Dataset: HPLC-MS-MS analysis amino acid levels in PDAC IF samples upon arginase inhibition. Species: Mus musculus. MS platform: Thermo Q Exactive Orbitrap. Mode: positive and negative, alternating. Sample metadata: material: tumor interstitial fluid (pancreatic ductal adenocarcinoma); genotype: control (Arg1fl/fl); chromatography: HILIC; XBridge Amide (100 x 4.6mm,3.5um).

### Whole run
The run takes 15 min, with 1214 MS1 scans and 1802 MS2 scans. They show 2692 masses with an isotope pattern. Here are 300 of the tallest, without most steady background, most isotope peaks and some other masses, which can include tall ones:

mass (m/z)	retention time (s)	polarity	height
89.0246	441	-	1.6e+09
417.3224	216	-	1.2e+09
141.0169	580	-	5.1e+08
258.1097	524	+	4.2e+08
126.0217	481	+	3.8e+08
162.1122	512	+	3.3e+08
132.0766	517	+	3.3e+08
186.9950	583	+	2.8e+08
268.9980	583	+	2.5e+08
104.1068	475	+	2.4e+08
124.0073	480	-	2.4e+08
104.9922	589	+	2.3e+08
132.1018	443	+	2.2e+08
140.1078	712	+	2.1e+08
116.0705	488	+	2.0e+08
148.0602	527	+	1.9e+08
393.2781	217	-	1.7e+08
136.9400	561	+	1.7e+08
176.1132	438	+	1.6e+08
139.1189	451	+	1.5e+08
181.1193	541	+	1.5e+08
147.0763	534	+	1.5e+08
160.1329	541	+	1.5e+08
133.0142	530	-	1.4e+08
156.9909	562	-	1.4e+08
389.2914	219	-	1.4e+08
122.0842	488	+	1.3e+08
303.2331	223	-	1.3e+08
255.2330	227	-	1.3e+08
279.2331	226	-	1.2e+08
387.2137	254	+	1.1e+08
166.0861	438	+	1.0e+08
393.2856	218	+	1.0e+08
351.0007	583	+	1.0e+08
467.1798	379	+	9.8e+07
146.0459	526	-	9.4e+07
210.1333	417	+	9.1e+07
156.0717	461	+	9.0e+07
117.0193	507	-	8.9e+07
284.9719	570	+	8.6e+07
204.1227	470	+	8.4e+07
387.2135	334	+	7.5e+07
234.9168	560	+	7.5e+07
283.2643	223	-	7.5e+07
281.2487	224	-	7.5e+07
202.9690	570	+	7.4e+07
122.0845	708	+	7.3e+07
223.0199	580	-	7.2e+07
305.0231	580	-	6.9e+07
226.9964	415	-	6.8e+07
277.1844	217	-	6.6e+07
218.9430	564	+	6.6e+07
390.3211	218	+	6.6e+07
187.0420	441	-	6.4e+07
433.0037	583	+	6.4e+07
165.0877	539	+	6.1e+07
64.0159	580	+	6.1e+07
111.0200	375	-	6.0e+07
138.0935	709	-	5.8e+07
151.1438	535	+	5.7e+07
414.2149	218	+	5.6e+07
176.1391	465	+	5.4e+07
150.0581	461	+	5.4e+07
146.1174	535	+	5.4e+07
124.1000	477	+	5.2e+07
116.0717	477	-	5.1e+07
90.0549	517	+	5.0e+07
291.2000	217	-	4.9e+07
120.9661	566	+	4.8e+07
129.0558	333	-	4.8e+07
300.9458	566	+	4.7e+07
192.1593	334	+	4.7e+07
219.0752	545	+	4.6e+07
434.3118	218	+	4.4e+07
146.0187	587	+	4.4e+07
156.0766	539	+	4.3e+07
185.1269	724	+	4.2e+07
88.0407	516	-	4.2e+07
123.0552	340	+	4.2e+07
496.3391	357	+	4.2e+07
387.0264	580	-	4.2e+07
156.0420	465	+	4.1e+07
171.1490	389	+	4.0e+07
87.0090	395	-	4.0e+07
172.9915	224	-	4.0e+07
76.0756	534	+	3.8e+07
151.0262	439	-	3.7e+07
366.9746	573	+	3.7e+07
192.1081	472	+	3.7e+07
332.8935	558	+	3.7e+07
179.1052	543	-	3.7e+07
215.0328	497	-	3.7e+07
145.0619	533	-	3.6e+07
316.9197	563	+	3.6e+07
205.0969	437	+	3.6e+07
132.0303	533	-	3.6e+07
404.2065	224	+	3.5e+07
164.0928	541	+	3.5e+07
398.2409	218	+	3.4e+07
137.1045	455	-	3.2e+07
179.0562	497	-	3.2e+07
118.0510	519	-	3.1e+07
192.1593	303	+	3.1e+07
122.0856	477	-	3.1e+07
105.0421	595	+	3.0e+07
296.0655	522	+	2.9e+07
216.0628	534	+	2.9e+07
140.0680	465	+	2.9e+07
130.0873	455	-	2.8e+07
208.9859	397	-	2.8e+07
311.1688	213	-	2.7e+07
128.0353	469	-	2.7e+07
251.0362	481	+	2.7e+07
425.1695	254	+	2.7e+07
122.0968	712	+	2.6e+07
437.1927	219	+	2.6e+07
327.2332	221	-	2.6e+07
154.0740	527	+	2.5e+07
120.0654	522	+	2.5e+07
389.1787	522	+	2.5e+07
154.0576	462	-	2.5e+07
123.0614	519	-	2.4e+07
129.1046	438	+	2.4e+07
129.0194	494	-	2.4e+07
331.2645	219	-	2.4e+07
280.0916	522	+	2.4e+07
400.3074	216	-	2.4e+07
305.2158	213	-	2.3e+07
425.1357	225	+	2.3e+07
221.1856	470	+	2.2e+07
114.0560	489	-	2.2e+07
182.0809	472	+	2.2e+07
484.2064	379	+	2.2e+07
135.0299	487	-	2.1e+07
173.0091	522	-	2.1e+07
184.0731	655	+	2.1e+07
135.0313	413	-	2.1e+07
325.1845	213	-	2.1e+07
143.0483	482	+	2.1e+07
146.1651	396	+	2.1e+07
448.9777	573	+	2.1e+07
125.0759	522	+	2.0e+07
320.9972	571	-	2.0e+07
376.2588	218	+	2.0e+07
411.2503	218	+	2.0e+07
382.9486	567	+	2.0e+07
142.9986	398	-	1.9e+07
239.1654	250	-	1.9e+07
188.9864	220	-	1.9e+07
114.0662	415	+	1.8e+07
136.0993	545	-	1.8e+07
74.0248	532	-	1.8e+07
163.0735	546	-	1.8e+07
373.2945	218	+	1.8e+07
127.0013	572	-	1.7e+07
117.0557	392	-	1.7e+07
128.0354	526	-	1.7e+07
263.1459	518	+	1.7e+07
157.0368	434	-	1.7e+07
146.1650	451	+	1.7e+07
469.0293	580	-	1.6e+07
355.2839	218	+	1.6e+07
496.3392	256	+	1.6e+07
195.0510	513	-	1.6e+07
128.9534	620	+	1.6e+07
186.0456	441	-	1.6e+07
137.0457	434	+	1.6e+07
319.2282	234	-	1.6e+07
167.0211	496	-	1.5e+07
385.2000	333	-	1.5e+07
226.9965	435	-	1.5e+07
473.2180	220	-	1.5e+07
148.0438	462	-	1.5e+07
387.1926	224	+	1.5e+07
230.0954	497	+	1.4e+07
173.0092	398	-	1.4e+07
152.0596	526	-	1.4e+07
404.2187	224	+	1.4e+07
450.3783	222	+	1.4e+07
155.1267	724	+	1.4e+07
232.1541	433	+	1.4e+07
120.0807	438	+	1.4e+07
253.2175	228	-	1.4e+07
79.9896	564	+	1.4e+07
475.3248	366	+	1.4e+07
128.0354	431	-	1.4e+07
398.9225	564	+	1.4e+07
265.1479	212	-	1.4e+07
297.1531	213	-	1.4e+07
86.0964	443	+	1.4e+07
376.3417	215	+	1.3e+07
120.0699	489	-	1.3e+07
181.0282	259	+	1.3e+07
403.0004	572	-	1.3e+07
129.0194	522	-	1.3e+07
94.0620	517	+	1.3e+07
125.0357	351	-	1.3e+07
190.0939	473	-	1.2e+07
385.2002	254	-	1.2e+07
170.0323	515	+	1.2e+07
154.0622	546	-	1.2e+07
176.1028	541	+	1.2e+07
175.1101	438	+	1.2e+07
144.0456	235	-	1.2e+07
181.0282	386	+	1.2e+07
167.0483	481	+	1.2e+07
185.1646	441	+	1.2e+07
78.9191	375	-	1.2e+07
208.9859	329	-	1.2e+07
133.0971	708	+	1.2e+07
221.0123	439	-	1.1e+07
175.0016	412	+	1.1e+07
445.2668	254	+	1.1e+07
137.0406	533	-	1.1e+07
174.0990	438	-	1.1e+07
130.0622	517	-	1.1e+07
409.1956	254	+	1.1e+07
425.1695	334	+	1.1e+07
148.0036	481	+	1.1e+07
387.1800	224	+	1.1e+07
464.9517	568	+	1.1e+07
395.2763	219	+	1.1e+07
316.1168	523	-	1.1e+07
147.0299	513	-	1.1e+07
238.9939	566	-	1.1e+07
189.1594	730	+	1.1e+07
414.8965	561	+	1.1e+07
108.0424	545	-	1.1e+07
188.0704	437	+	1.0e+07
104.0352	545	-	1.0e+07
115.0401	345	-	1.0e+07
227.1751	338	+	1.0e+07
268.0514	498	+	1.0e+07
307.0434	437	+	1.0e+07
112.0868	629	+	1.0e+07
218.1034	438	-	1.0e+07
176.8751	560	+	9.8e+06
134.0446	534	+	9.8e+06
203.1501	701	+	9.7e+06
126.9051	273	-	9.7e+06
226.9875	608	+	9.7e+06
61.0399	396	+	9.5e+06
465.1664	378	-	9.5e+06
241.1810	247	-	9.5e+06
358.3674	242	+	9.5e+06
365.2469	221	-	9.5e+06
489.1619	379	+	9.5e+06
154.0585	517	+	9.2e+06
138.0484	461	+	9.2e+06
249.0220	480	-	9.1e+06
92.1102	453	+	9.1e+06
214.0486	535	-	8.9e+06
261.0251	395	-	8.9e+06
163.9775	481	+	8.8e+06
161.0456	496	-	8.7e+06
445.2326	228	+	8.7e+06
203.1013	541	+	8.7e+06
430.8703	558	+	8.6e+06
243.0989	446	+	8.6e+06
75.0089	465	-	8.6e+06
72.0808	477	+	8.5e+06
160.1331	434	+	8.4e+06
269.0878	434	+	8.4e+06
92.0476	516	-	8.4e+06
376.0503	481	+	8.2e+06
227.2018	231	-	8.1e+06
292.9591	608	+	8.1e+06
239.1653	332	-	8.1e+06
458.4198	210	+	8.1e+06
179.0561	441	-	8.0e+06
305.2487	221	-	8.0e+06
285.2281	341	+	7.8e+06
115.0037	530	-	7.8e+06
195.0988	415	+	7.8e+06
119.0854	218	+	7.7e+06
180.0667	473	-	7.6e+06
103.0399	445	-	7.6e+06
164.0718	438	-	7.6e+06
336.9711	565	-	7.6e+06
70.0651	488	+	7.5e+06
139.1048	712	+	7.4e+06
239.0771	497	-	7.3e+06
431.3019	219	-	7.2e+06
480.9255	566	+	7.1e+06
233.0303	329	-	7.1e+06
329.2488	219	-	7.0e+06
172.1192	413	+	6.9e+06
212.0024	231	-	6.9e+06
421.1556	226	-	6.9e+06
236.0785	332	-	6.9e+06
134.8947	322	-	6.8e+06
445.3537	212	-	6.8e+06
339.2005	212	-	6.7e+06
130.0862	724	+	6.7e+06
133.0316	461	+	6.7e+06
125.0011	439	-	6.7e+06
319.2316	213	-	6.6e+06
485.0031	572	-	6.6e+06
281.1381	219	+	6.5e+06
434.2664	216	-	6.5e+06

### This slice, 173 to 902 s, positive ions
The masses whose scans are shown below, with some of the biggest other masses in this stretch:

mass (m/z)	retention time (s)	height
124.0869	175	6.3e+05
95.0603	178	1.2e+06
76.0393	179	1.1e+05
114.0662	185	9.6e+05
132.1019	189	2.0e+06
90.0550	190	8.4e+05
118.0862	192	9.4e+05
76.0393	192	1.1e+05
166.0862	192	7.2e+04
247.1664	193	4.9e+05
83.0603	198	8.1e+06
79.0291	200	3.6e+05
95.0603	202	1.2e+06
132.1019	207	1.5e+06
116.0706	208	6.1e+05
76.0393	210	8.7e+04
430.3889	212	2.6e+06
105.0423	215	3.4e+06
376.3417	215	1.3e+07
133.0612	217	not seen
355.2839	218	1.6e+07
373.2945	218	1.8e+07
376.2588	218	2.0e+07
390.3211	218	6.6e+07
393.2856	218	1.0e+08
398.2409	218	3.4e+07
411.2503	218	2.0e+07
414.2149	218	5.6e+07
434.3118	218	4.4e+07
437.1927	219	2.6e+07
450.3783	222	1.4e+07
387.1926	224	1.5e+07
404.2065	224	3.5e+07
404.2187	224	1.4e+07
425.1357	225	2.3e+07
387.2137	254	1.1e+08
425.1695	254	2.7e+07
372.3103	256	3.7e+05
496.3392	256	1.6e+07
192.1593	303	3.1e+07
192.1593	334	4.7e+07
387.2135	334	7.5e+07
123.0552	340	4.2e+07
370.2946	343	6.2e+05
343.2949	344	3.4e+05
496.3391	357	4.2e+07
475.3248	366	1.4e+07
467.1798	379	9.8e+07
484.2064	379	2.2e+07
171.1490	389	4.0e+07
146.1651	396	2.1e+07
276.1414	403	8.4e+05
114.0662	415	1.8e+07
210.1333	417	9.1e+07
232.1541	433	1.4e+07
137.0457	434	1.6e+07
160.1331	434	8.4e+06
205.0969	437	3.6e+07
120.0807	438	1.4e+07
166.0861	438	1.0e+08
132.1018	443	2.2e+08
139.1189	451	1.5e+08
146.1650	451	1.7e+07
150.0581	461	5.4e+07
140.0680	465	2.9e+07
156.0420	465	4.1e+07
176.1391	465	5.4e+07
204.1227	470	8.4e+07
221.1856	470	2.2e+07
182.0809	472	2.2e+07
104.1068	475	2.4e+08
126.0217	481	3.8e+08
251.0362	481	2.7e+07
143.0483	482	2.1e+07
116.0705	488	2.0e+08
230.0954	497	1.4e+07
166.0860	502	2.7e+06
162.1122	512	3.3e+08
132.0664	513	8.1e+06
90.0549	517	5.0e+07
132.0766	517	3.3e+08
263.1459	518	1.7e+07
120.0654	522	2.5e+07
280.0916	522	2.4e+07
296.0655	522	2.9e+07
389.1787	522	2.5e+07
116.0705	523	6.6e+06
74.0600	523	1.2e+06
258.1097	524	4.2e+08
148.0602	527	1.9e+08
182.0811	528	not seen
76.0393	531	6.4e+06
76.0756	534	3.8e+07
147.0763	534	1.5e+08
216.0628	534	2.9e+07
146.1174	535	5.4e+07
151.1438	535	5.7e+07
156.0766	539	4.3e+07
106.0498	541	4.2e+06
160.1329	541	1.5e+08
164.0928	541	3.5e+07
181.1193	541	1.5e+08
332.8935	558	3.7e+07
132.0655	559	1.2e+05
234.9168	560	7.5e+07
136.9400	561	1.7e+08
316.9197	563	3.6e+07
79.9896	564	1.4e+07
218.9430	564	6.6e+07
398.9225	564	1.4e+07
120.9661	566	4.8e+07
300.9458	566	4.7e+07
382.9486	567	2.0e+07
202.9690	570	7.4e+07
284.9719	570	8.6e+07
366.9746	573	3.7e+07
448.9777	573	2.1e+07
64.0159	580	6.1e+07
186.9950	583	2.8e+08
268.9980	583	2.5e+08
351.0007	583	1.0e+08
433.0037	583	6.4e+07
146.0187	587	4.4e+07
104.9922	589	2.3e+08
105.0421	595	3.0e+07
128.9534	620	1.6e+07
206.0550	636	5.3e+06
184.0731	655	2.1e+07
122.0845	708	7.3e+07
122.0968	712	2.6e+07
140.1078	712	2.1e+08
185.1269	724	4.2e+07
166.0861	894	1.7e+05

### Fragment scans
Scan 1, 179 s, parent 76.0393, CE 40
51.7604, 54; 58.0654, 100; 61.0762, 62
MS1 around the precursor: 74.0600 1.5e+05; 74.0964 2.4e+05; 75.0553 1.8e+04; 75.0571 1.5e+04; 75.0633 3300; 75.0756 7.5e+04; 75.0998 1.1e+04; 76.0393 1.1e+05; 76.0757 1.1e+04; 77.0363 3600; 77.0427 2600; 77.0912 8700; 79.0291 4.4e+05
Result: The ion is C2H6NO2+. A better scan would help confirm this. Much of the strong signal is not assigned to this ion.

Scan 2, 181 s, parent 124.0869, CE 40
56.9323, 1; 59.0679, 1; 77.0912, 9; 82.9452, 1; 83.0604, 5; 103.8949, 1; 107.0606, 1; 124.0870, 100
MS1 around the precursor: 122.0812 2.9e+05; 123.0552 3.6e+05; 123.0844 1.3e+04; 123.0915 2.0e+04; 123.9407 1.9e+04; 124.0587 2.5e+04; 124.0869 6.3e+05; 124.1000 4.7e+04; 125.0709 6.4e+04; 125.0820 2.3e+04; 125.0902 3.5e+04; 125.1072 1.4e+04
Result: The ion is C6H10N3+.

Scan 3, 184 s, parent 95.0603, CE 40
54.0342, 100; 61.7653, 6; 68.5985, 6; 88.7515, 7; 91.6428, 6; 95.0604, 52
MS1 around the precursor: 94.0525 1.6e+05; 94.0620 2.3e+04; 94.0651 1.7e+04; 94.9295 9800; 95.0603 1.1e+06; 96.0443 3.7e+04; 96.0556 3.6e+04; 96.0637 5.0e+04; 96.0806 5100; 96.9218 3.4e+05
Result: The ion is C5H7N2+. A better scan would help confirm this.
Peak assignments: 95.0604 precursor | 54.0342 C3H4N+ loss of C2H3N

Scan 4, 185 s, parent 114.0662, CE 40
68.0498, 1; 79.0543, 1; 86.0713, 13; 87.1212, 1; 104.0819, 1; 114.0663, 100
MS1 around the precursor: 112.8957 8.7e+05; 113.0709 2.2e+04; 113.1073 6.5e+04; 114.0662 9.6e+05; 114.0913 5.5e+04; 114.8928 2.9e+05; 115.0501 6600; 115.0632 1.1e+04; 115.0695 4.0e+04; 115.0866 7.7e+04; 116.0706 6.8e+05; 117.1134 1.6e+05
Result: Ion C4H8N3O+, likely [M+H]+ of C4H7N3O; structure open.
Ranked candidates for C4H7N3O [M+H]+: 0.12 Creatinine, Cn1cc(O)nc1N | 0.88 other
Peak assignments: 114.0663 precursor | 86.0713 C3H8N3+ loss of CO

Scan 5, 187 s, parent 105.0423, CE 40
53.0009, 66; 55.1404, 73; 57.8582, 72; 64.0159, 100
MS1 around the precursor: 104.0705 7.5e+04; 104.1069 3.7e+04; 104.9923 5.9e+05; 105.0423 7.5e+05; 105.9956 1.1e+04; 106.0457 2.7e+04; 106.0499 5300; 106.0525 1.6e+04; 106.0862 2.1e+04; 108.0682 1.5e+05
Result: The ion is C4H6N2Na+. This ion alone may not settle the call. Much of the strong signal is not assigned to this ion.

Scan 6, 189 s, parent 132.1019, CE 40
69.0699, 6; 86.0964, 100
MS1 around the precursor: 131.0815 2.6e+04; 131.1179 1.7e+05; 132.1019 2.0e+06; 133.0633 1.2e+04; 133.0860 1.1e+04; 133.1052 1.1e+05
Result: [M+H]+ of C6H13NO2; a weak lead is Isoleucine, CCC(C)C(N)C(=O)O or something close to it.
Ranked candidates for C6H13NO2 [M+H]+: 0.32 Isoleucine, CCC(C)C(N)C(=O)O | 0.09 Leucine, CC(C)CC(N)C(=O)O | 0.03 Norleucine, CCCCC(N)C(=O)O | 0.56 other
Peak assignments: 86.0964 C5H12N+ loss of CH2O2 | 69.0699 C5H9+ loss of CH5NO2

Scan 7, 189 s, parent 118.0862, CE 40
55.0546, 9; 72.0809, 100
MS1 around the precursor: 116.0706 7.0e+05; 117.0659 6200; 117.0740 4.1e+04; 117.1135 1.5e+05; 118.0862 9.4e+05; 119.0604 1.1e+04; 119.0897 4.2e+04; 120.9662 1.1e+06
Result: The ion is C5H12NO2+.
Peak assignments: 72.0809 C4H10N+ loss of CH2O2 | 55.0546 C4H7+ loss of CH5NO2

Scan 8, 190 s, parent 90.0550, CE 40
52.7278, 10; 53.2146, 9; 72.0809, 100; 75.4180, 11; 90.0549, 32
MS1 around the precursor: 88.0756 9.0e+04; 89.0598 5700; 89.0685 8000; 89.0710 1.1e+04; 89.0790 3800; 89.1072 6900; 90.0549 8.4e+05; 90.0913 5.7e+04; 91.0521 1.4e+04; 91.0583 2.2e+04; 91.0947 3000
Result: The ion is C3H8NO2+. A better scan would help confirm this. Much of the strong signal is not assigned to this ion.

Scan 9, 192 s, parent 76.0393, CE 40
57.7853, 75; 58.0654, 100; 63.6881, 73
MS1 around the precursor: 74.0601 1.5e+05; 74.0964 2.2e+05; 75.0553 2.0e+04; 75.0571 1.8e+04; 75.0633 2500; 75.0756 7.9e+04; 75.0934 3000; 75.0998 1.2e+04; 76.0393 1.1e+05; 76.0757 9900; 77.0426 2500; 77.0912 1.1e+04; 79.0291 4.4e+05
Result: The ion is C2H6NO2+. A better scan would help confirm this. Much of the strong signal is not assigned to this ion.

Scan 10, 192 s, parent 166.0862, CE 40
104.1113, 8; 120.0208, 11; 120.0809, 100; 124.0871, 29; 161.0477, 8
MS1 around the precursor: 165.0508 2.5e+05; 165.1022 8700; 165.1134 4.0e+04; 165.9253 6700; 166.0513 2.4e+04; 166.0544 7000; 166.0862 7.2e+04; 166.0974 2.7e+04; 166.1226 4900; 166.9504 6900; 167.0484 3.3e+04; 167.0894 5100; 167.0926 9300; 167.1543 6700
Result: Ion C9H12NO2+, likely [M+H]+ of C9H11NO2; structure open. The spectrum may be mixed.
Ranked candidates for C9H11NO2 [M+H]+: 0.27 Phenylalanine, NC(Cc1ccccc1)C(=O)O | 0.73 other
Peak assignments: 120.0809 C8H10N+ loss of CH2O2 | 120.0208 C7H4O2+•

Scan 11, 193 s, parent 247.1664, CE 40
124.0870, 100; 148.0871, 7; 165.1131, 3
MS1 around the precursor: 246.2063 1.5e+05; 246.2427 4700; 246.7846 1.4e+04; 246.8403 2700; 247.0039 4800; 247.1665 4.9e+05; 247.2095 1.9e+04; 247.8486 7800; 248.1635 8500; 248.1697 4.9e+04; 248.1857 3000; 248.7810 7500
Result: Best ion formula, uncertain: C12H19N6+.
Peak assignments: 148.0871 C8H10N3+ loss of C4H9N3 | 124.0870 C6H10N3+

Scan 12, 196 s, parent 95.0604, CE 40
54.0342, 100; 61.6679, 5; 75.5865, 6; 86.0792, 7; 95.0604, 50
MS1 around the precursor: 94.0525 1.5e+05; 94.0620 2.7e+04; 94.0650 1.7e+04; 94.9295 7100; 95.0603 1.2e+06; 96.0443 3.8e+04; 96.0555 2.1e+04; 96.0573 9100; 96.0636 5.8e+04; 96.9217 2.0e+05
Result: The ion is C5H7N2+. A better scan would help confirm this.
Peak assignments: 95.0604 precursor | 54.0342 C3H4N+ loss of C2H3N

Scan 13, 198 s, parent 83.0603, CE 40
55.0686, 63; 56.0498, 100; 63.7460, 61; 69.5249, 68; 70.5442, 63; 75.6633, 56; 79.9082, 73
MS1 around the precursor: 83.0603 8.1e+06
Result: Ion C4H7N2+, likely [M+H]+ of C4H6N2; structure open. Much of the strong signal is not assigned to this ion.

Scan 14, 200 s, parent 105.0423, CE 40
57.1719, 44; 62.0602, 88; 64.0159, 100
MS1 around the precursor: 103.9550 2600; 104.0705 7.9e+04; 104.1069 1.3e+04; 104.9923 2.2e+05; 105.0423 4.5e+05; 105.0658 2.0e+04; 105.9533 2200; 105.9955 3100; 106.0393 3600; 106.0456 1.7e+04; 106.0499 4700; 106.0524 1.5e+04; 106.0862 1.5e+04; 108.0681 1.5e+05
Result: The ion is C4H6N2Na+. This ion alone may not settle the call. Much of the strong signal is not assigned to this ion.

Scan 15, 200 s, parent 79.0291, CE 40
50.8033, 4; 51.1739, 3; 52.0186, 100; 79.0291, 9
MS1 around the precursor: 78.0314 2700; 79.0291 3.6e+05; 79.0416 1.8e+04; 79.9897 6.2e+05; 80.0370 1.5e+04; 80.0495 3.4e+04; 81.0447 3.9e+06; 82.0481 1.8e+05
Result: The ion is C4H3N2+. A better scan would help confirm this.
Peak assignments: 79.0291 precursor | 52.0186 C3H2N+ loss of HCN

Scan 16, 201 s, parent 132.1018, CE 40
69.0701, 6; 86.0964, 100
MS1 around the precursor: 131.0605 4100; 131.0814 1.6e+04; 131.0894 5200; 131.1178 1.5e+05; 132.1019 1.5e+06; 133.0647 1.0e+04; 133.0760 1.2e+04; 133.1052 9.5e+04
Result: [M+H]+ of C6H13NO2; a weak lead is Isoleucine, CCC(C)C(N)C(=O)O or something close to it.
Ranked candidates for C6H13NO2 [M+H]+: 0.32 Isoleucine, CCC(C)C(N)C(=O)O | 0.09 Leucine, CC(C)CC(N)C(=O)O | 0.03 Norleucine, CCCCC(N)C(=O)O | 0.56 other
Peak assignments: 86.0964 C5H12N+ loss of CH2O2 | 69.0701 C5H9+ loss of CH5NO2

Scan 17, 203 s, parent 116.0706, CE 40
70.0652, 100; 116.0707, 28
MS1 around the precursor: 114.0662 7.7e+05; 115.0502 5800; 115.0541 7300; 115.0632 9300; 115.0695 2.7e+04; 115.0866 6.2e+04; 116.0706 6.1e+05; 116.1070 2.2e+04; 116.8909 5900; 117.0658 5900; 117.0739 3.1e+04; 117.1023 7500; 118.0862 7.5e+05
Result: Tentatively Proline, O=C(O)C1CCCN1 (C5H9NO2, [M+H]+).
Ranked candidates for C5H9NO2 [M+H]+: 0.59 Proline, O=C(O)C1CCCN1 | 0.41 other
Peak assignments: 116.0707 precursor | 70.0652 C4H8N+ loss of CH2O2

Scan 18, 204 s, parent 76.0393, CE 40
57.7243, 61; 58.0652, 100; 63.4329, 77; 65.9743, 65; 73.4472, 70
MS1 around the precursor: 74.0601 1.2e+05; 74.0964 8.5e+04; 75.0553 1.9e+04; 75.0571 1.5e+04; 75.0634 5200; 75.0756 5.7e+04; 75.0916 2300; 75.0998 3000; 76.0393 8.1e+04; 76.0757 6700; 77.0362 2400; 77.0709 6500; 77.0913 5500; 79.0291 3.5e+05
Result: Best ion formula, uncertain: C2H6NO2+. A better scan would help confirm this. Much of the strong signal is not assigned to this ion.

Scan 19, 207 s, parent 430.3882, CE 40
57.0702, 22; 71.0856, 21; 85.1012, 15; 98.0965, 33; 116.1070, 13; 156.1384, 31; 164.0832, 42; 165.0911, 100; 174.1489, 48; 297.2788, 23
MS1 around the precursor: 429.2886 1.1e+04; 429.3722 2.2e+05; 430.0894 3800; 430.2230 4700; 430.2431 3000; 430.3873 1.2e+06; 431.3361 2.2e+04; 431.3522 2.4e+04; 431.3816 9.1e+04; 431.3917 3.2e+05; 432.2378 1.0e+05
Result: Ion C25H52NO4+, likely [M+H]+ of C25H51NO4; structure open.
Ranked candidates for C25H51NO4 [M+H]+: 0.13 CCCCCCCCCCCCCCCC(=O)OC(C)CN(CC(C)O)CC(C)O (in silico) | 0.87 other
Peak assignments: 297.2788 C19H37O2+ | 174.1489 C9H20NO2+ | 165.0911 C10H13O2+ | 156.1384 C9H18NO+ | 116.1070 C6H14NO+ | 98.0965 C6H12N+ | 85.1012 C6H13+ | 71.0856 C5H11+ | 57.0702 C4H9+

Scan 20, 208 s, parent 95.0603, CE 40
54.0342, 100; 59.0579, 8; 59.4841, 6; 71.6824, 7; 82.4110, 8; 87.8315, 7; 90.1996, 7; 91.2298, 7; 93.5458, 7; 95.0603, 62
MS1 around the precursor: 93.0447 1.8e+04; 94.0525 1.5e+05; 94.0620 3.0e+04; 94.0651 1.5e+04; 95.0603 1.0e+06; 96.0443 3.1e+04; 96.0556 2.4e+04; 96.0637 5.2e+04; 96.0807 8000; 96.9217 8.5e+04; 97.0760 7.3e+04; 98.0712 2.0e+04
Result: The ion is C5H7N2+. A better scan would help confirm this.
Peak assignments: 95.0603 precursor | 54.0342 C3H4N+ loss of C2H3N

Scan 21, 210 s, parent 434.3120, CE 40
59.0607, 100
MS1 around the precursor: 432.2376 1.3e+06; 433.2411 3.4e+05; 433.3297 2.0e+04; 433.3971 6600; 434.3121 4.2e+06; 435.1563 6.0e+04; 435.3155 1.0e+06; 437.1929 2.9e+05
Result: The ion is C23H40N5O3+. This ion alone may not settle the call.
Peak assignments: 59.0607 C2H7N2+

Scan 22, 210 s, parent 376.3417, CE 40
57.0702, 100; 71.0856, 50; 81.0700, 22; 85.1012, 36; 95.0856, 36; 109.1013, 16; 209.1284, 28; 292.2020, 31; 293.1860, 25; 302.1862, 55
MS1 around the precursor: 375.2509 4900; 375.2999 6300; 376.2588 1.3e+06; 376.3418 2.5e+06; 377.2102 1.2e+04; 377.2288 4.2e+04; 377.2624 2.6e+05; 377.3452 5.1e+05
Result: Probably MG 18:0, C21H42O4, as [M+NH4]+.
Peak assignments: 109.1013 C8H13+ | 95.0856 C7H11+ | 85.1012 C6H13+ | 81.0700 C6H9+ | 71.0856 C5H11+ | 57.0702 C4H9+

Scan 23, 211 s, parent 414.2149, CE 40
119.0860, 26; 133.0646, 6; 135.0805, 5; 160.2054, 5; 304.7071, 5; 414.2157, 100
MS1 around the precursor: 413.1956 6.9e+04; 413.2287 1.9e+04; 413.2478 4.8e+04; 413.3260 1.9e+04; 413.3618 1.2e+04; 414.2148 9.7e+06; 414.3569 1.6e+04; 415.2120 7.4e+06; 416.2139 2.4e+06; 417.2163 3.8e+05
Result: Best ion formula, uncertain: C21H33KN3O3+. This ion alone may not settle the call.
Peak assignments: 414.2157 precursor | 135.0805 C9H11O+ | 133.0646 C9H9O+ | 119.0860 C9H11+

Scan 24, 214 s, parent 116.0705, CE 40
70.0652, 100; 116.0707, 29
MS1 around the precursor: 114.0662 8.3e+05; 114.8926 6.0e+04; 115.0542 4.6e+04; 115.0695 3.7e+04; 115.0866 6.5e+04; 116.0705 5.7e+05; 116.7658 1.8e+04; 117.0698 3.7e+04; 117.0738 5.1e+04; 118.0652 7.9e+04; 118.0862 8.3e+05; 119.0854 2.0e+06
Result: C5H9NO2, seen as [M+H]+; assigned to Proline, O=C(O)C1CCCN1. A better scan would help confirm this.
Ranked candidates for C5H9NO2 [M+H]+: 0.90 Proline, O=C(O)C1CCCN1 | 0.10 other
Peak assignments: 116.0707 precursor | 70.0652 C4H8N+ pyrrolinium (proline/pyrrolidine immonium)

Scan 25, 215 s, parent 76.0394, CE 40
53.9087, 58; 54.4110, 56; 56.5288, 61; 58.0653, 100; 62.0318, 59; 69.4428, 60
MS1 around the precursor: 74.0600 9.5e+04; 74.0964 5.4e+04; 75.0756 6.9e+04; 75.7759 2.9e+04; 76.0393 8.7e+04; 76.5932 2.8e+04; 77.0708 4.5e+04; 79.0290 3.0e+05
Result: Best ion formula, uncertain: C2H6NO2+. A better scan would help confirm this. Much of the strong signal is not assigned to this ion.

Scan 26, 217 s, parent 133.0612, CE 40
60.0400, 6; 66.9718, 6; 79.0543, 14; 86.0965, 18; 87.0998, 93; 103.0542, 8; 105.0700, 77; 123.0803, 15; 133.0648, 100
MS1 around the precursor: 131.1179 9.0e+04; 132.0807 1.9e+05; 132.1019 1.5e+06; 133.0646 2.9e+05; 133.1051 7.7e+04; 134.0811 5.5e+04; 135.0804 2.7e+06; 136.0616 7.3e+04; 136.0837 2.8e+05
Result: Fragments with one fitting formula: 79.0543 C6H7+.

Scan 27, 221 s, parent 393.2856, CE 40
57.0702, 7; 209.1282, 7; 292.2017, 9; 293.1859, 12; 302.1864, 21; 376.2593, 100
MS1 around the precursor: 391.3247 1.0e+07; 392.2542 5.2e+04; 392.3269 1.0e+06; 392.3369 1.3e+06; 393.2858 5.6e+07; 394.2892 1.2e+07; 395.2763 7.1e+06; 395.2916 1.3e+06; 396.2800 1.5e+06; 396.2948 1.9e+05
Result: Elutes with scan 23, and together they fit one molecule, C21H33N3O3, as [M+K]+ there and [M+NH4]+ here. Tentatively CC(C)(C)C(=O)Nc1cc(NC(=O)C(C)(C)C)cc(NC(=O)C(C)(C)C)c1 (C21H33N3O3, [M+NH4]+).
Ranked candidates for C21H33N3O3 [M+NH4]+: 0.65 CC(C)(C)C(=O)Nc1cc(NC(=O)C(C)(C)C)cc(NC(=O)C(C)(C)C)c1 | 0.05 N-[3,5-bis(2-methylbutanoylamino)phenyl]-2-methylbutanamide, CCC(C)C(=O)Nc1cc(NC(=O)C(C)CC)cc(NC(=O)C(C)CC)c1 | 0.30 other
Peak assignments: 376.2593 C21H34N3O3+ loss of NH3 | 293.1859 C16H25N2O3+ | 292.2017 C16H26N3O2+ | 209.1282 C11H17N2O2+ | 57.0702 C4H9+

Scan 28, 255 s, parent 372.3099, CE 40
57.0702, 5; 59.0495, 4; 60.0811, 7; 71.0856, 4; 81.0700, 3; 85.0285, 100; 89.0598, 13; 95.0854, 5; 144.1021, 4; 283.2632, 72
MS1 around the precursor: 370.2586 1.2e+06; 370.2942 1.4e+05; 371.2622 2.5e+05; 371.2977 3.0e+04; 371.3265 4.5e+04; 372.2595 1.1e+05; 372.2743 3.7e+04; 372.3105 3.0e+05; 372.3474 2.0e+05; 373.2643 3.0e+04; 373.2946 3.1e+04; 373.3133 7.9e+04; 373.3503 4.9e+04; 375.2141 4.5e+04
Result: Tentative: CAR 14:0 (C21H42NO4, [M]+).
Peak assignments: 144.1021 C7H14NO2+ | 95.0854 C7H11+ | 85.0285 C4H5O2+ | 81.0700 C6H9+ | 71.0856 C5H11+ | 60.0811 C3H10N+ | 57.0702 C4H9+

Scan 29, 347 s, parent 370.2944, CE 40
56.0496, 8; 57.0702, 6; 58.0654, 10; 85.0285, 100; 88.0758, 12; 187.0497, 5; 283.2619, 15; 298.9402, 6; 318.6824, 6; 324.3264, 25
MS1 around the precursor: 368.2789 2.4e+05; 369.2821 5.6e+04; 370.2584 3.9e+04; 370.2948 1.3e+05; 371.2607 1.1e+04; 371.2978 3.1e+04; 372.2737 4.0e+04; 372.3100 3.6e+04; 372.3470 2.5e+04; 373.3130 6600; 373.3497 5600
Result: The ion is C21H40NO4+.
Peak assignments: 88.0758 C4H10NO+ | 85.0285 C4H5O2+ | 58.0654 C3H8N+ | 57.0702 C4H9+ | 56.0496 C3H6N+

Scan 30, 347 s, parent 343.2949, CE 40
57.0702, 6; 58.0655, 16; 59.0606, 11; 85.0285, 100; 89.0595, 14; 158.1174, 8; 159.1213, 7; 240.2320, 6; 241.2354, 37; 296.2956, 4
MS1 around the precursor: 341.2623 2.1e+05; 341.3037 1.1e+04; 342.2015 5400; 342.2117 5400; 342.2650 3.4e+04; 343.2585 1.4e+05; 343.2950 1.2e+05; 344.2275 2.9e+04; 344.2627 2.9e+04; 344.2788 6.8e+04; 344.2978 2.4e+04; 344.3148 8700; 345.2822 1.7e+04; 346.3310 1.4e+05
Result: The ion is C19H39N2O3+.
Ranked candidates: 0.15 CCCCCCCCCCCC(=O)NC(CC(=O)O)C[N+](C)(C)C as [M]+ (in silico) | 0.07 Lauramidopropyl betaine, CCCCCCCCCCCC(=O)NCCC[N+](C)(C)CC(=O)[O-] as [M+H]+ | 0.78 other
Peak assignments: 240.2320 C15H30NO+ | 158.1174 C8H16NO2+ | 85.0285 C4H5O2+ | 59.0606 C2H7N2+ | 58.0655 C3H8N+ | 57.0702 C4H9+

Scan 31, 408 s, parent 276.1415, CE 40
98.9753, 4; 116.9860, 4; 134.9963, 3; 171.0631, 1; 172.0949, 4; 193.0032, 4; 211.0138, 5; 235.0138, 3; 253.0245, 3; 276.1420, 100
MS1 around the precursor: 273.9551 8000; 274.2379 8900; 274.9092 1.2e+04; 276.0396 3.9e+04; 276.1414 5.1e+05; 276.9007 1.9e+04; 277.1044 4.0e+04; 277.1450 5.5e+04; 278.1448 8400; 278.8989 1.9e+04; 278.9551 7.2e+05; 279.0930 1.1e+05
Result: Best ion formula, uncertain: C10H23NNaO6+. A better scan would help confirm this.

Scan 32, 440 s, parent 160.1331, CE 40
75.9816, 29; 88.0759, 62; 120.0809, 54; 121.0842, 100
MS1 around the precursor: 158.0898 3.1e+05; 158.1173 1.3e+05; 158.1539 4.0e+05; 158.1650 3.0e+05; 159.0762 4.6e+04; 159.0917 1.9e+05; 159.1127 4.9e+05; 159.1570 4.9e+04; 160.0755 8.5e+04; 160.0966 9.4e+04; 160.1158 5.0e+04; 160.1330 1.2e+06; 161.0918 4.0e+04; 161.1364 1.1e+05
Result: The ion is C8H18NO2+. Much of the strong signal is not assigned to this ion.

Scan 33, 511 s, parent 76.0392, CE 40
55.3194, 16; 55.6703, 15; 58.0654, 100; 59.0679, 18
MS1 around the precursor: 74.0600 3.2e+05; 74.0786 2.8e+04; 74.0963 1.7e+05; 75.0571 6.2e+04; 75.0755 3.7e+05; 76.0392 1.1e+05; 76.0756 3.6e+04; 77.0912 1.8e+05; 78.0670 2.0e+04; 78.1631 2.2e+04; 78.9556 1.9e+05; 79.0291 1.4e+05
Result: Best ion formula, uncertain: C2H6NO2+. Much of the strong signal is not assigned to this ion.

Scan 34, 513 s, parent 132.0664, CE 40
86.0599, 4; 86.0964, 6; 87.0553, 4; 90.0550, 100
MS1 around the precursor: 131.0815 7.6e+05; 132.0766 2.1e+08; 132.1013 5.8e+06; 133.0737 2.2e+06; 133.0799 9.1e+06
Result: Ion C5H10NO3+, likely [M+H]+ of C5H9NO3; structure open. The spectrum may be mixed.
Ranked candidates for C5H9NO3 [M+H]+: 0.19 N-acetylalanine, CC(=O)NC(C)C(=O)O | 0.14 2-(1-hydroxyethenylamino)propanoic acid, C=C(O)NC(C)C(=O)O | 0.06 4-hydroxyproline, O=C(O)C1CC(O)CN1 | 0.61 other
Peak assignments: 90.0550 C3H8NO2+ loss of C2H2O | 86.0599 C4H8NO+ loss of CH2O2

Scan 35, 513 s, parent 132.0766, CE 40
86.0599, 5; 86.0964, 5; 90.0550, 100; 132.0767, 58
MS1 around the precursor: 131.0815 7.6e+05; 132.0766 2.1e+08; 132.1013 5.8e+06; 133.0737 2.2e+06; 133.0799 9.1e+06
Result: [M+H]+ of C4H9N3O2, probably Creatine, CN(CC(=O)O)C(=N)N.
Ranked candidates for C4H9N3O2 [M+H]+: 0.89 Creatine, CN(CC(=O)O)C(=N)N | 0.11 other
Peak assignments: 132.0767 precursor | 90.0550 C3H8NO2+ loss of CH2N2

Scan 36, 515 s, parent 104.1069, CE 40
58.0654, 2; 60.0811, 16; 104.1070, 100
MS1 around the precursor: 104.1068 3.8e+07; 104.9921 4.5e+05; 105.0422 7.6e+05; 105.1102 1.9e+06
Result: C5H14NO, seen as [M]+; assigned to Choline, C[N+](C)(C)CCO.
Ranked candidates for C5H14NO [M]+: 0.93 Choline, C[N+](C)(C)CCO | 0.07 other
Peak assignments: 104.1070 precursor | 60.0811 C3H10N+ protonated trimethylamine | 58.0654 C3H8N+ dimethyliminium

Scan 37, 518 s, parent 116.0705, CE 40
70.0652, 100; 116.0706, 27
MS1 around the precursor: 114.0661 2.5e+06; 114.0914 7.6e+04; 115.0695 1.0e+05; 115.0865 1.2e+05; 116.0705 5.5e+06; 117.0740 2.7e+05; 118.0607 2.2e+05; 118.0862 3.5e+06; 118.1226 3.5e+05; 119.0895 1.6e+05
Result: The ion is C5H10NO2+. A better scan would help confirm this.
Peak assignments: 116.0706 precursor | 70.0652 C4H8N+ loss of CH2O2

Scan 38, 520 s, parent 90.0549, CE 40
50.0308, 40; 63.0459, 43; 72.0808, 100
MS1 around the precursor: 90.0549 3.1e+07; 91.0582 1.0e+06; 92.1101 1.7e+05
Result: Comes out with scan 35, whose fragments include this mass, so it may be a piece formed before the scan. Going by this scan only: The ion is C3H8NO2+. Much of the strong signal is not assigned to this ion.

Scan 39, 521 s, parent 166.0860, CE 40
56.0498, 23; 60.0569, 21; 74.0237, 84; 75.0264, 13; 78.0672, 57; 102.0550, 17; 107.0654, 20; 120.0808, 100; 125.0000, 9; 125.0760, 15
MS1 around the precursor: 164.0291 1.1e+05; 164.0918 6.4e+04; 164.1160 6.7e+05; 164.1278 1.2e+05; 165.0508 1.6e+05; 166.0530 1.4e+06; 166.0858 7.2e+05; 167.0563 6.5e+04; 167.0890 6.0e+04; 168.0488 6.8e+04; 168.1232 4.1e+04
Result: [M+H]+ of C9H11NO2, probably Phenylalanine, NC(Cc1ccccc1)C(=O)O. The spectrum may be mixed.
Ranked candidates for C9H11NO2 [M+H]+: 0.83 Phenylalanine, NC(Cc1ccccc1)C(=O)O | 0.03 2-amino-2-cyclohepta-2,4,6-trien-1-ylacetic acid, NC(C(=O)O)C1C=CC=CC=C1 | 0.14 other
Peak assignments: 120.0808 C8H10N+ phenylalanine immonium | 102.0550 C4H8NO2+ loss of C5H4 | 74.0237 C2H4NO2+ loss of C7H8 | 56.0498 C3H6N+

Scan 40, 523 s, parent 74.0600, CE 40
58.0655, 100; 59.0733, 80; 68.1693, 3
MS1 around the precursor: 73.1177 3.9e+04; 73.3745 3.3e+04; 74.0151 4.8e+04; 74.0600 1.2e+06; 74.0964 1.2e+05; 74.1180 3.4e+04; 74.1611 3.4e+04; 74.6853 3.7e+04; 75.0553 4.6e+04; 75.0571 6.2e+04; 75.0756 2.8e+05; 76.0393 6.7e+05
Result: The ion is C3H8NO+.

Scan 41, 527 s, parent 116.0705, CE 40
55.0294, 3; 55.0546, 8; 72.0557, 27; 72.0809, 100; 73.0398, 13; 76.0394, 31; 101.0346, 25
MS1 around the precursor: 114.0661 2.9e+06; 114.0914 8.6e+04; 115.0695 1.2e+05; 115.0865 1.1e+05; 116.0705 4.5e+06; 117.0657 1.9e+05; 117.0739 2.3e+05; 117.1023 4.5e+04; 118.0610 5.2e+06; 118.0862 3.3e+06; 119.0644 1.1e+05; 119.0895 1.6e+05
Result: Ion C5H10NO2+, likely [M+H]+ of C5H9NO2; structure open.
Ranked candidates for C5H9NO2 [M+H]+: 0.06 4,4-dimethyl-1,3-oxazolidin-2-one, CC1(C)COC(=O)N1 | 0.05 5,5-dimethyl-1,3-oxazolidin-2-one, CC1(C)CNC(=O)O1 | 0.89 other
Peak assignments: 76.0394 C2H6NO2+ loss of C3H4 | 72.0809 C4H10N+ loss of CO2 | 55.0546 C4H7+ loss of CH3NO2

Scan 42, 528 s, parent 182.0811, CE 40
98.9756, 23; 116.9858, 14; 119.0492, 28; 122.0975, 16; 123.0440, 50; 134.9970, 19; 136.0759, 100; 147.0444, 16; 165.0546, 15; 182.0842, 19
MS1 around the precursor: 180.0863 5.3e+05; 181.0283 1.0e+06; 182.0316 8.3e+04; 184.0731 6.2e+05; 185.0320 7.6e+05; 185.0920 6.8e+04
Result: [M+H]+ of C9H11NO3; a weak lead is Tyrosine, NC(Cc1ccc(O)cc1)C(=O)O or something close to it.
Ranked candidates for C9H11NO3 [M+H]+: 0.48 Tyrosine, NC(Cc1ccc(O)cc1)C(=O)O | 0.52 other
Peak assignments: 165.0546 C9H9O3+ loss of NH3 | 147.0444 C9H7O2+ loss of H2O + NH3 | 136.0759 C8H10NO+ loss of CH2O2 | 123.0440 C7H7O2+ loss of C2H5NO | 119.0492 C8H7O+ loss of CH5NO2

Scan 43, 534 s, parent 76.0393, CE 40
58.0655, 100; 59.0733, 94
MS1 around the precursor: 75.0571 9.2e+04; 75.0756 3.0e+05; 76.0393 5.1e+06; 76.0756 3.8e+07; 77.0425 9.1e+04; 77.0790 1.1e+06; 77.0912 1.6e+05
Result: The ion is C2H6NO2+. Much of the strong signal is not assigned to this ion. The spectrum may be mixed.

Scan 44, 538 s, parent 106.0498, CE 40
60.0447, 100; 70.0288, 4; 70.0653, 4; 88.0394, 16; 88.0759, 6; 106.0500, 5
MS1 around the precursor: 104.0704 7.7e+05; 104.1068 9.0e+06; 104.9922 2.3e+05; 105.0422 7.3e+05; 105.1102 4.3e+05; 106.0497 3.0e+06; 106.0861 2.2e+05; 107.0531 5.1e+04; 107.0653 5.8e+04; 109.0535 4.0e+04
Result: [M+H]+ of C3H7NO3, probably SERINE, NC(CO)C(=O)O. Likely class: Carboxylic acids and derivatives.
Ranked candidates for C3H7NO3 [M+H]+: 0.82 SERINE, NC(CO)C(=O)O | 0.18 other
Peak assignments: 106.0500 precursor | 88.0394 C3H6NO2+ loss of H2O | 70.0288 C3H4NO+ loss of 2 H2O | 60.0447 C2H6NO+ loss of CH2O2

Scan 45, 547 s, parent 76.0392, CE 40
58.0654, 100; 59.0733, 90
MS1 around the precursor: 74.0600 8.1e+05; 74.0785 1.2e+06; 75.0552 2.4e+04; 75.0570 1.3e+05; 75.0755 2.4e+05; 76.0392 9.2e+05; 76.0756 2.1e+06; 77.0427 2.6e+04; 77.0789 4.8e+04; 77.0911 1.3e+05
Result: The ion is C2H6NO2+. Much of the strong signal is not assigned to this ion. The spectrum may be mixed.

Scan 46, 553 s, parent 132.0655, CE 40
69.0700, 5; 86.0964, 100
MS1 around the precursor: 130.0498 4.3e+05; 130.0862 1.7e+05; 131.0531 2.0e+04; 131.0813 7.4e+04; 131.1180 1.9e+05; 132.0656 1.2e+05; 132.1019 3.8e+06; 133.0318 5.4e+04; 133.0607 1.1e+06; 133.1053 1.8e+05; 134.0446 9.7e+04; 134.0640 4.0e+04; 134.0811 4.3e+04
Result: The ion is C5H10NO3+. A better scan would help confirm this. Much of the strong signal is not assigned to this ion. The spectrum may be mixed.

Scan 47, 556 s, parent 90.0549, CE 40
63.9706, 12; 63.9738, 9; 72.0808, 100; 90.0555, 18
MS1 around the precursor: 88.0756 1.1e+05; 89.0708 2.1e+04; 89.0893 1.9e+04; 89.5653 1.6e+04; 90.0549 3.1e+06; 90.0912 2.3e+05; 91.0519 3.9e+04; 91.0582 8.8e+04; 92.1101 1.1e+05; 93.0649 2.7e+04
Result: This mass peaks at the same time as that of scan 35, which has this ion among its fragments, so it may be a piece formed before the scan. Without that clue: Best ion formula, uncertain: C3H8NO2+. Much of the strong signal is not assigned to this ion.

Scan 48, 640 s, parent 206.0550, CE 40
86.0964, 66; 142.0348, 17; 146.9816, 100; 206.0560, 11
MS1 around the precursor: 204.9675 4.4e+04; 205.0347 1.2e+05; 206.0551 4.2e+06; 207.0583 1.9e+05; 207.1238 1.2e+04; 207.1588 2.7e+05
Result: The ion is C5H14NNaO4P+.
Ranked candidates for C5H14NO4P [M+Na]+: 0.32 Phosphocholine, C[N+](C)(C)CCOP(=O)([O-])O | 0.68 other
Peak assignments: 206.0560 precursor | 146.9816 C2H5NaO4P+ loss of C3H9N | 86.0964 C5H12N+

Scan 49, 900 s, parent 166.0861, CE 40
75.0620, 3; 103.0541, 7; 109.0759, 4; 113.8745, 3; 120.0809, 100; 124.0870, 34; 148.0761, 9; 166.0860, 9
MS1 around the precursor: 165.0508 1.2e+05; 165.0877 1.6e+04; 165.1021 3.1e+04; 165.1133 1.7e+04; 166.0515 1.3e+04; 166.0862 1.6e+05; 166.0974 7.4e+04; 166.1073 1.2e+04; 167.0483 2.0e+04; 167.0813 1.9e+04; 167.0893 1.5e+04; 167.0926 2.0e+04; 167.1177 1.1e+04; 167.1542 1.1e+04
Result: [M+H]+ of C9H11NO2; a weak lead is Phenylalanine, NC(Cc1ccccc1)C(=O)O or something close to it.
Ranked candidates for C9H11NO2 [M+H]+: 0.44 Phenylalanine, NC(Cc1ccccc1)C(=O)O | 0.56 other
Peak assignments: 166.0860 precursor | 148.0761 C9H10NO+ loss of H2O | 120.0809 C8H10N+ loss of CH2O2 | 103.0541 C8H7+ loss of CH5NO2

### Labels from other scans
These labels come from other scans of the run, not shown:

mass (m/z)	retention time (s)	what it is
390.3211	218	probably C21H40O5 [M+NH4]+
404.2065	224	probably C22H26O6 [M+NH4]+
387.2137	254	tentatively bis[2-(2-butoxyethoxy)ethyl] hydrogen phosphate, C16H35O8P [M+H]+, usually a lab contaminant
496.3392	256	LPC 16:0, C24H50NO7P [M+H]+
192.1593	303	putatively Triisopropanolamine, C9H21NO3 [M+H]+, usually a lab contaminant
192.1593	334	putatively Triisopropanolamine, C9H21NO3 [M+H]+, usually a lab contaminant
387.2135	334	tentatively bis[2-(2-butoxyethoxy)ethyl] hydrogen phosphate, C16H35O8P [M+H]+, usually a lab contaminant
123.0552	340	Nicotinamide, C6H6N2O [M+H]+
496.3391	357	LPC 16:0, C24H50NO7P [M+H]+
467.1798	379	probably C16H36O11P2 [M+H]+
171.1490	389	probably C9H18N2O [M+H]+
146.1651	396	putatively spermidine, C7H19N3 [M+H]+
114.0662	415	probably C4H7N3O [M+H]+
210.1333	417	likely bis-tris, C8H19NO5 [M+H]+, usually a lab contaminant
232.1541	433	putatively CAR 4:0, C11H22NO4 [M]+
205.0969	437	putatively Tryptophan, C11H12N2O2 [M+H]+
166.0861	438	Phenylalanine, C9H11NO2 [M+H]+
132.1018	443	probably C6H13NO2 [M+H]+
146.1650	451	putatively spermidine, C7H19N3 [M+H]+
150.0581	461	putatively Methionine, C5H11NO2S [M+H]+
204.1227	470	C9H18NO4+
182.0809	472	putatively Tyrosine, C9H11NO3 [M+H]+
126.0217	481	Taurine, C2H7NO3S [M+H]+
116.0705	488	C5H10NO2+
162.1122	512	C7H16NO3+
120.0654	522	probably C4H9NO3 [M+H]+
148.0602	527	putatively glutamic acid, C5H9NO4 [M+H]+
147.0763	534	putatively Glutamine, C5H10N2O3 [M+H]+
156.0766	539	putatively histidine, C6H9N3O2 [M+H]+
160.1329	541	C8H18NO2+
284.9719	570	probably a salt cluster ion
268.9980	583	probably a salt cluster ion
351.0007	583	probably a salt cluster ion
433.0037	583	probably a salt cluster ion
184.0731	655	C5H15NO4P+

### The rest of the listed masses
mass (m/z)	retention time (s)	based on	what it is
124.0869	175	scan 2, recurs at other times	probably C6H10N3+ (perhaps background, or a peak's tail)
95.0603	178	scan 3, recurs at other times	probably C5H7N2+ (perhaps background, or a peak's tail)
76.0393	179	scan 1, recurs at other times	probably C2H6NO2+ (the spectrum may be mixed) (perhaps background, or a peak's tail)
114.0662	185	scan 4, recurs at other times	probably C4H7N3O [M+H]+ (perhaps background, or a peak's tail)
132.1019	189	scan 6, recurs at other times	tentatively Isoleucine or an isomer, C6H13NO2 [M+H]+ (perhaps background, or a peak's tail)
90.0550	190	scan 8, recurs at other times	probably C3H8NO2+ (the spectrum may be mixed) (perhaps background, or a peak's tail)
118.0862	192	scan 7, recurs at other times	C5H12NO2+ (perhaps background, or a peak's tail)
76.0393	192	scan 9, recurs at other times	probably C2H6NO2+ (the spectrum may be mixed) (perhaps background, or a peak's tail)
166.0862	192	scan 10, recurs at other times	probably C9H11NO2 [M+H]+ (the spectrum may be mixed) (perhaps background, or a peak's tail)
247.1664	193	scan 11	tentatively C12H19N6+
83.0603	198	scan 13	probably C4H6N2 [M+H]+ (the spectrum may be mixed)
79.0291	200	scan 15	probably C4H3N2+
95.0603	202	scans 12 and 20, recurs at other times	probably C5H7N2+ (perhaps background, or a peak's tail)
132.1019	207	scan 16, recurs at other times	tentatively Isoleucine or an isomer, C6H13NO2 [M+H]+ (perhaps background, or a peak's tail)
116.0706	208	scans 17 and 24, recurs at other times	likely Proline, C5H9NO2 [M+H]+ (perhaps background, or a peak's tail)
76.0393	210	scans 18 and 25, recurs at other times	tentatively C2H6NO2+ (the spectrum may be mixed) (perhaps background, or a peak's tail)
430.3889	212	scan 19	probably C25H51NO4 [M+H]+
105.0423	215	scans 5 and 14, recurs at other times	probably C4H6N2Na+ (the spectrum may be mixed) (perhaps background, or a peak's tail)
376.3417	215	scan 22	likely MG 18:0, C21H42O4 [M+NH4]+
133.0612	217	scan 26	unknown
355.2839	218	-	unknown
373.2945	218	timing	probably [M+H]+ of the molecule that gives 390.3211 (C21H40O5)
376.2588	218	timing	probably [M+H]+ of the molecule that gives 393.2856 (C21H33N3O3), usually a lab contaminant
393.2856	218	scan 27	tentatively CC(C)(C)C(=O)Nc1cc(NC(=O)C(C)(C)C)cc(NC(=O)C(C)(C)C)c1, C21H33N3O3 [M+NH4]+, usually a lab contaminant
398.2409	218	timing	probably [M+Na]+ of the molecule that gives 393.2856 (C21H33N3O3), usually a lab contaminant
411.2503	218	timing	probably [M+K]+ of the molecule that gives 390.3211 (C21H40O5)
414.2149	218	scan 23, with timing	probably [M+K]+ of the molecule that gives 393.2856 (C21H33N3O3), usually a lab contaminant
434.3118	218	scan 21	probably C23H40N5O3+
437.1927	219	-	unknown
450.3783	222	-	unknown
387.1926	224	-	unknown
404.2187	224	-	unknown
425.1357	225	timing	probably [M+K]+ of the molecule that gives 404.2065 (C22H26O6)
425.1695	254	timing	probably [M+K]+ of the molecule that gives 387.2137 (C16H35O8P), usually a lab contaminant
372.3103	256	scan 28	tentatively CAR 14:0 or an isomer, C21H42NO4 [M]+
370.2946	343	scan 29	C21H40NO4+
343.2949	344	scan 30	C19H39N2O3+
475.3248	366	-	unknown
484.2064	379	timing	probably [M+NH4]+ of the molecule that gives 467.1798 (C16H36O11P2)
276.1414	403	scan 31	tentatively C10H23NNaO6+
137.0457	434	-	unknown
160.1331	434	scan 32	probably C8H18NO2+ (the spectrum may be mixed)
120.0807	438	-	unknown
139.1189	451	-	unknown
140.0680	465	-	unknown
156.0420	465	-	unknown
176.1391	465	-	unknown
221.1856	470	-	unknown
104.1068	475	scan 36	Choline, C5H14NO [M]+
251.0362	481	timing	probably [2M+H]+ of the molecule that gives 126.0217 (Taurine)
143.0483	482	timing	probably [M+NH4]+ of the molecule that gives 126.0217 (Taurine)
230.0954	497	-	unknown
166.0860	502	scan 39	likely Phenylalanine, C9H11NO2 [M+H]+ (the spectrum may be mixed)
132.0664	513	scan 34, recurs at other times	probably C5H9NO3 [M+H]+ (the spectrum may be mixed) (perhaps background, or a peak's tail)
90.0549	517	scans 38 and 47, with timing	C3H8NO2+, probably an in-source fragment of the molecule that gives 132.0766 (likely Creatine)
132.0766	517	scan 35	likely Creatine, C4H9N3O2 [M+H]+
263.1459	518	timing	probably [2M+H]+ of the molecule that gives 132.0766 (likely Creatine)
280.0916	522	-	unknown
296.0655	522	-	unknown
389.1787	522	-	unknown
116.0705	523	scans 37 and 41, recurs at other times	probably C5H9NO2 [M+H]+ (perhaps background, or a peak's tail)
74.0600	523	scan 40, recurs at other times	probably C3H8NO+ (perhaps background, or a peak's tail)
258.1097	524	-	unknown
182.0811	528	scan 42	tentatively Tyrosine or an isomer, C9H11NO3 [M+H]+ (not in the survey scan, so doubtful)
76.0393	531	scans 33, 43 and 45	tentatively C2H6NO2+ (the spectrum may be mixed)
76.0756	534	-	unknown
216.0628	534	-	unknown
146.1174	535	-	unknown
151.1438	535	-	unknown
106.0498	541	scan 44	likely SERINE, C3H7NO3 [M+H]+
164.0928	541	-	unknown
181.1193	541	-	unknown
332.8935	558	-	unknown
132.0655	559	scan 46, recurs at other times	probably C5H10NO3+ (the spectrum may be mixed) (perhaps background, or a peak's tail)
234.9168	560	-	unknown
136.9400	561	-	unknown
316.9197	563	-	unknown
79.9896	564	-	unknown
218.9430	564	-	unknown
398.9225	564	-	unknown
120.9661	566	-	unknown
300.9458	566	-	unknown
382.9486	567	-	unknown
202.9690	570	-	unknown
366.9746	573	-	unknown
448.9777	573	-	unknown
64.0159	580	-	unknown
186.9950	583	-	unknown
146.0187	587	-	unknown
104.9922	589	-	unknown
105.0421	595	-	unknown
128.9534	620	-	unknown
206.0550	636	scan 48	C5H14NNaO4P+
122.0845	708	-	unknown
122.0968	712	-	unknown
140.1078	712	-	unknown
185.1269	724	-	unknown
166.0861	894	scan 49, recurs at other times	tentatively Phenylalanine or an isomer, C9H11NO2 [M+H]+ (perhaps background, or a peak's tail)

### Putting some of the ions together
- At 218 s, 4 masses probably come from one molecule, tentatively CC(C)(C)C(=O)Nc1cc(NC(=O)C(C)(C)C)cc(NC(=O)C(C)(C)C)c1 (C21H33N3O3), usually a lab contaminant: 393.2856 [M+NH4]+, 376.2588 [M+H]+, 398.2409 [M+Na]+ and 414.2149 [M+K]+.
- At 218 s, 3 masses probably come from one molecule, C21H40O5: 390.3211 [M+NH4]+, 373.2945 [M+H]+ and 411.2503 [M+K]+.
- At 224 s, 2 masses probably come from one molecule, C22H26O6: 404.2065 [M+NH4]+ and 425.1357 [M+K]+.
- At 254 s, 2 masses probably come from one molecule, tentatively bis[2-(2-butoxyethoxy)ethyl] hydrogen phosphate (C16H35O8P), usually a lab contaminant: 387.2137 [M+H]+ and 425.1695 [M+K]+.
- At 379 s, 2 masses probably come from one molecule, C16H36O11P2: 467.1798 [M+H]+ and 484.2064 [M+NH4]+.
- At 481 s, 3 masses probably come from one molecule, Taurine (C2H7NO3S): 126.0217 [M+H]+, 143.0483 [M+NH4]+ and 251.0362 [2M+H]+.
- At 517 s, 3 masses probably come from one molecule, likely Creatine (C4H9N3O2): 132.0766 [M+H]+, 263.1459 [2M+H]+ and 90.0549 fragment.